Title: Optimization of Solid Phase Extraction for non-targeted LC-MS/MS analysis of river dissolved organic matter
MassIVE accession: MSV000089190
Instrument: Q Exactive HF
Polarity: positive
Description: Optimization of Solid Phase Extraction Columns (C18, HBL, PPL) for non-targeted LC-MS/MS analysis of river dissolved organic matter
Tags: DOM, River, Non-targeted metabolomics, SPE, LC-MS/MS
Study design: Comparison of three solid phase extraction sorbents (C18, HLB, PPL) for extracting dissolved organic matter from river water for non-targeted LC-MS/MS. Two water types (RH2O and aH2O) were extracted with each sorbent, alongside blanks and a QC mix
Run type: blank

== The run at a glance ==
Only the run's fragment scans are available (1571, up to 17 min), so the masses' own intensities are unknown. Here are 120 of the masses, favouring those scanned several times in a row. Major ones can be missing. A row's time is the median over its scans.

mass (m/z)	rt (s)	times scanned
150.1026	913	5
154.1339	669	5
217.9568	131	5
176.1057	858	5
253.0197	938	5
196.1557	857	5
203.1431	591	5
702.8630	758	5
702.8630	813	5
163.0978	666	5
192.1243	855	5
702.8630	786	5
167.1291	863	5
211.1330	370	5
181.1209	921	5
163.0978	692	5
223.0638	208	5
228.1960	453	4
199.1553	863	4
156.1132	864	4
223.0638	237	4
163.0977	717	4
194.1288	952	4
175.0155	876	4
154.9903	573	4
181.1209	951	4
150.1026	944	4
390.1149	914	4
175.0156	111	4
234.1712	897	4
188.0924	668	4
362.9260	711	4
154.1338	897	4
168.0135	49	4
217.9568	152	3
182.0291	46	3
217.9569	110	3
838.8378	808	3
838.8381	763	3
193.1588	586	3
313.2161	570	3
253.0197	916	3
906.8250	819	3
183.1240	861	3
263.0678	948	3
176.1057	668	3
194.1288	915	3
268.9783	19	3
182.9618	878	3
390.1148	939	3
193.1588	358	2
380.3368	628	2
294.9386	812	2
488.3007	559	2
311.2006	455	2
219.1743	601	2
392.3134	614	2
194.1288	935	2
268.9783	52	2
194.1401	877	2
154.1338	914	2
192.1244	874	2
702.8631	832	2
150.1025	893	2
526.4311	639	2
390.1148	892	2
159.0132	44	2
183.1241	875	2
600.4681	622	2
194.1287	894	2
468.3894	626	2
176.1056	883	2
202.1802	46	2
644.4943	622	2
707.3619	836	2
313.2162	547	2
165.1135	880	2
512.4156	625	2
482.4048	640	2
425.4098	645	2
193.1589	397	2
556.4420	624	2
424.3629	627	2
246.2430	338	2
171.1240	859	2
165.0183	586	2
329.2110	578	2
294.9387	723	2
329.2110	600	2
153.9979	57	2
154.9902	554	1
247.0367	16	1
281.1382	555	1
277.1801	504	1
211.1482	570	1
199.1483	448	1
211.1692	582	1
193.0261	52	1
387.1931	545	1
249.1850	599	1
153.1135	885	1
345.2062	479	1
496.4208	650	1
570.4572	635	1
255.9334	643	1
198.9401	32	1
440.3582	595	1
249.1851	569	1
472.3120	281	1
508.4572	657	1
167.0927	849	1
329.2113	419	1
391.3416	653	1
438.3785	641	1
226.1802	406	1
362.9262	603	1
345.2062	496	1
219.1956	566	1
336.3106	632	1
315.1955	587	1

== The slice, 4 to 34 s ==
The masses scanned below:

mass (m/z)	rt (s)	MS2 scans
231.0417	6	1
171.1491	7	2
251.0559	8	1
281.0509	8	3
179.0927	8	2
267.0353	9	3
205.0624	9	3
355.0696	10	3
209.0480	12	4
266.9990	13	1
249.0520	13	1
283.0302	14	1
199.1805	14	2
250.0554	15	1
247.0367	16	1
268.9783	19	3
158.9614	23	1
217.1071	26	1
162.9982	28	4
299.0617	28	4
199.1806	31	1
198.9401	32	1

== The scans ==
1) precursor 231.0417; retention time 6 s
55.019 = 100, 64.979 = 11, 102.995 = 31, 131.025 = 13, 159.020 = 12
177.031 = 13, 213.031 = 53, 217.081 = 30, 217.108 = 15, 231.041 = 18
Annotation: Best ion formula, uncertain: C9H12O5P+. Another ion of the same compound would help confirm this.
Peak formulas, by exact mass: m/z 55.019 C3H3O+; m/z 177.031 C6H10O4P+ loss of C3H2O; m/z 213.031 C9H10O4P+ loss of H2O; m/z 231.041 precursor

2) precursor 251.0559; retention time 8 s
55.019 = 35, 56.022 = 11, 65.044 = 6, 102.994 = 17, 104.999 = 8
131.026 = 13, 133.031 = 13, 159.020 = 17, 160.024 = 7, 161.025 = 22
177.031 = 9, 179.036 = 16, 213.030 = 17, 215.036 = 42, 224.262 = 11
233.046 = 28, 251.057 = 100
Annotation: Precursor loses H2O to 233.046, 2 H2O to 215.036, C6H10O4 to 104.999. Formula: undetermined. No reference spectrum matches.

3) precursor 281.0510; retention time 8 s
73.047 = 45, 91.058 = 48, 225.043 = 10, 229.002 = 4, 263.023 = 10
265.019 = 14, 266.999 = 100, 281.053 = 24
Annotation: Likely siloxane background ion.

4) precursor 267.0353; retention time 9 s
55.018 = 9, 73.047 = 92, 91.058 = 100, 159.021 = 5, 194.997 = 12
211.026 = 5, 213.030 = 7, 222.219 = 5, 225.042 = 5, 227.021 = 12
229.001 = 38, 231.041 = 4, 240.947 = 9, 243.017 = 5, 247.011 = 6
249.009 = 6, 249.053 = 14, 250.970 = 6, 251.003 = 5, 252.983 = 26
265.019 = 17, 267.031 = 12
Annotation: Likely siloxane background ion. This scan alone may not settle the call.

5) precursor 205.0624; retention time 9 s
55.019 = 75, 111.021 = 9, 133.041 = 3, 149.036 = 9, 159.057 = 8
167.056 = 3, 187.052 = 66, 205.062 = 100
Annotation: Precursor loses H2O to 187.052, CH2O2 to 159.057. Small ions: 55.019 C3H3O+. Candidate ion formulas, none certain: C8H14O4P+ 0.42; C9H14ClO3+ 0.14. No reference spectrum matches.

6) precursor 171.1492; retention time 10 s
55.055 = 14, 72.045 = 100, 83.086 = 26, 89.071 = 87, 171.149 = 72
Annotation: Likely formula C9H18N2O ([M+H]+, ion C9H19N2O+).
Peak formulas, by exact mass: m/z 55.055 C4H7+; m/z 72.045 C3H6NO+ loss of C6H13N; m/z 83.086 C6H11+ loss of C3H8N2O; m/z 89.071 C3H9N2O+ loss of C6H10; m/z 171.149 precursor
Candidates for C9H18N2O [M+H]+, with the chance of each: 3-Cyclohexyl-1,1-dimethylurea, CN(C)C(=O)NC1CCCCC1, p=0.24; not listed, p=0.76

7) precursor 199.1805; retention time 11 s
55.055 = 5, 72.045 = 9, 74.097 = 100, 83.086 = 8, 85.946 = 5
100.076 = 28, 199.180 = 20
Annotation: Likely formula C11H22N2O ([M+H]+, ion C11H23N2O+). Likely class: Organic carbonic acids and derivatives.
Peak formulas, by exact mass: m/z 55.055 C4H7+; m/z 72.045 C3H6NO+; m/z 74.097 C4H12N+; m/z 83.086 C6H11+; m/z 100.076 C5H10NO+ loss of C6H13N; m/z 199.180 precursor
Candidates for C11H22N2O [M+H]+, with the chance of each: 3-cyclohexyl-1,1-diethylurea, CCN(CC)C(=O)NC1CCCCC1, p=0.20; not listed, p=0.80

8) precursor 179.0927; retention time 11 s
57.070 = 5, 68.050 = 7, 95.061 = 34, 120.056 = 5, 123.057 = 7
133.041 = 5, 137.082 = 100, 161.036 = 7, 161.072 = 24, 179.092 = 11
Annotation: Likely formula C8H10N4O ([M+H]+, ion C8H11N4O+).
Peak formulas, by exact mass: m/z 57.070 C4H9+; m/z 68.050 C4H6N+; m/z 95.061 C5H7N2+ loss of C3H4N2O; m/z 120.056 C6H6N3+ loss of C2H5NO; m/z 137.082 C6H9N4+ loss of C2H2O; m/z 179.092 precursor

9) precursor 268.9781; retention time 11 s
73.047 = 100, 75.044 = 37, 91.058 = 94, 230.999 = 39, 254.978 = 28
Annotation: Likely metal adduct ion.

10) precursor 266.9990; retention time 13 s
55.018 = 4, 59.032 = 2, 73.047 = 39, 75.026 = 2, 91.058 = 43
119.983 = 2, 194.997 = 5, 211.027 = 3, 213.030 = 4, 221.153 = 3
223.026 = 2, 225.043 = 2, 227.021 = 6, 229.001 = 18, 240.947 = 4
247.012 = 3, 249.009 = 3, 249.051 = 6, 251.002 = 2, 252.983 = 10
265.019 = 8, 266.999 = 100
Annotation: Likely metal adduct ion.

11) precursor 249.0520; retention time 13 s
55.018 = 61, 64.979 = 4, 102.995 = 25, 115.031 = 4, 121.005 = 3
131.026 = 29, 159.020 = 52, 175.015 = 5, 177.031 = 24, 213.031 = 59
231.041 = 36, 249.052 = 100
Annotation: Best ion formula, uncertain: C9H14O6P+.
Peak formulas, by exact mass: m/z 55.018 C3H3O+; m/z 121.005 C3H6O3P+; m/z 159.020 C6H8O3P+ loss of C3H6O3; m/z 175.015 C6H8O4P+ loss of C3H6O2; m/z 177.031 C6H10O4P+ loss of C3H4O2; m/z 213.031 C9H10O4P+ loss of 2 H2O; m/z 231.041 C9H12O5P+ loss of H2O; m/z 249.052 precursor

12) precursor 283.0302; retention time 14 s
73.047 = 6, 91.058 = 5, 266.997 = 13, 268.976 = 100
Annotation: Likely inorganic or metal-containing ion.

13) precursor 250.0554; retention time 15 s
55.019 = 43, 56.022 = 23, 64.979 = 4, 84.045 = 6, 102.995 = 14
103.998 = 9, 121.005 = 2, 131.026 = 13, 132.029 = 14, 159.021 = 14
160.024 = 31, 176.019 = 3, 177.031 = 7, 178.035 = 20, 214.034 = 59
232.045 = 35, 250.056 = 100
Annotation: Best ion formula, uncertain: C9H14O6P+. The selected precursor is its M+1 isotope peak.

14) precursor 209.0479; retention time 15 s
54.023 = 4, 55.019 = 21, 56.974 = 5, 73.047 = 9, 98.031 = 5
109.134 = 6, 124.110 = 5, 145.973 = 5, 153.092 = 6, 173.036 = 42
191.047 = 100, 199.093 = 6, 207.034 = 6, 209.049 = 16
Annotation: Likely inorganic or metal-containing ion. This scan alone may not settle the call.

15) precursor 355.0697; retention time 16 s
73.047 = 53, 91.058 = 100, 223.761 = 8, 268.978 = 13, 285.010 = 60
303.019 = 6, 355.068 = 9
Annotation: Likely siloxane background ion.

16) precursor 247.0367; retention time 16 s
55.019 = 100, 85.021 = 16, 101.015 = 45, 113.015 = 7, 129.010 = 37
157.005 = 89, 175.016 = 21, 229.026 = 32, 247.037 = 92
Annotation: Likely calcium adduct ion: CaC7H13NO6+.

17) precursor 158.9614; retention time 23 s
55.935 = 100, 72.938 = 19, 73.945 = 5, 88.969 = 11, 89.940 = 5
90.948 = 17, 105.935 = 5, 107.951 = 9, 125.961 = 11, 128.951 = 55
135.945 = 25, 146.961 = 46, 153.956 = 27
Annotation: Likely salt cluster ion.

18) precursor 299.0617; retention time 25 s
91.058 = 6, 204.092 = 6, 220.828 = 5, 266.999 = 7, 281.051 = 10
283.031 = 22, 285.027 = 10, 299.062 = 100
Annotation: Likely metal adduct ion.

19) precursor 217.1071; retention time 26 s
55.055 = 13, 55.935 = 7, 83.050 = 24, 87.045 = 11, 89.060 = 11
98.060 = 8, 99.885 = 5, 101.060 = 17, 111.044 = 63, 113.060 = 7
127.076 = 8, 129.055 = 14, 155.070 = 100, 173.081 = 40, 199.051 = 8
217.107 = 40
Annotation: Likely formula C10H16O5 ([M+H]+, ion C10H17O5+).
Peak formulas, by exact mass: m/z 55.055 C4H7+; m/z 83.050 C5H7O+; m/z 87.045 C4H7O2+; m/z 89.060 C4H9O2+; m/z 101.060 C5H9O2+; m/z 111.044 C6H7O2+; m/z 113.060 C6H9O2+; m/z 127.076 C7H11O2+ loss of C3H6O3; m/z 129.055 C6H9O3+ loss of C4H8O2; m/z 155.070 C8H11O3+ loss of C2H6O2; m/z 173.081 C8H13O4+ loss of C2H4O; m/z 217.107 precursor

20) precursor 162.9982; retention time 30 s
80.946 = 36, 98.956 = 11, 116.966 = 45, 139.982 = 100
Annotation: Likely inorganic or metal-containing ion.

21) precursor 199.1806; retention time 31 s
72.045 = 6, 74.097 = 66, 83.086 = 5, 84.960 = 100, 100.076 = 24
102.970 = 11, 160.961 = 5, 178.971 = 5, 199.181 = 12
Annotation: Likely formula C11H22N2O ([M+H]+, ion C11H23N2O+). Some main peaks are unassigned, so the spectrum may be mixed.

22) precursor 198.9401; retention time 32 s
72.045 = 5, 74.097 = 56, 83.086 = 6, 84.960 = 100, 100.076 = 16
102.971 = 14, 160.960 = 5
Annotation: Formula: undetermined. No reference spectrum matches.

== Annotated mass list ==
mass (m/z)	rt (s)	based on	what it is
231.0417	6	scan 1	tentatively C9H12O5P+
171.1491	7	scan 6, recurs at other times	probably C9H18N2O [M+H]+ (perhaps background, or a peak's tail)
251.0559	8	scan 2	unknown
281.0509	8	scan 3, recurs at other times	probably a siloxane background ion (perhaps background, or a peak's tail)
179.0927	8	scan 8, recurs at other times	probably C8H10N4O [M+H]+ (perhaps background, or a peak's tail)
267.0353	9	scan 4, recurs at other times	probably a siloxane background ion (perhaps background, or a peak's tail)
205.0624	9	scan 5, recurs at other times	unknown (perhaps background, or a peak's tail)
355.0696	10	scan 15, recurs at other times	probably a siloxane background ion (perhaps background, or a peak's tail)
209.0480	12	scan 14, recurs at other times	probably an inorganic or metal-containing ion (perhaps background, or a peak's tail)
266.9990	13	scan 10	probably a metal adduct ion
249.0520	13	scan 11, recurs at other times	tentatively C9H14O6P+ (perhaps background, or a peak's tail)
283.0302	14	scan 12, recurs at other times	probably an inorganic or metal-containing ion (perhaps background, or a peak's tail)
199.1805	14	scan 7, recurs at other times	probably C11H22N2O [M+H]+ (perhaps background, or a peak's tail)
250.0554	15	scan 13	perhaps an isotope peak of C9H14O6P+
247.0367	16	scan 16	probably a calcium adduct ion
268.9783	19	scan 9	probably a metal adduct ion
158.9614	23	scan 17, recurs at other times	probably a salt cluster ion (perhaps background, or a peak's tail)
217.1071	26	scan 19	probably C10H16O5 [M+H]+
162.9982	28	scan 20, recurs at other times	probably an inorganic or metal-containing ion (perhaps background, or a peak's tail)
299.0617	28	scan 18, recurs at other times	probably a metal adduct ion (perhaps background, or a peak's tail)
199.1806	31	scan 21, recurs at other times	probably C11H22N2O [M+H]+ (the spectrum may be mixed) (perhaps background, or a peak's tail)
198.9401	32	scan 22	unknown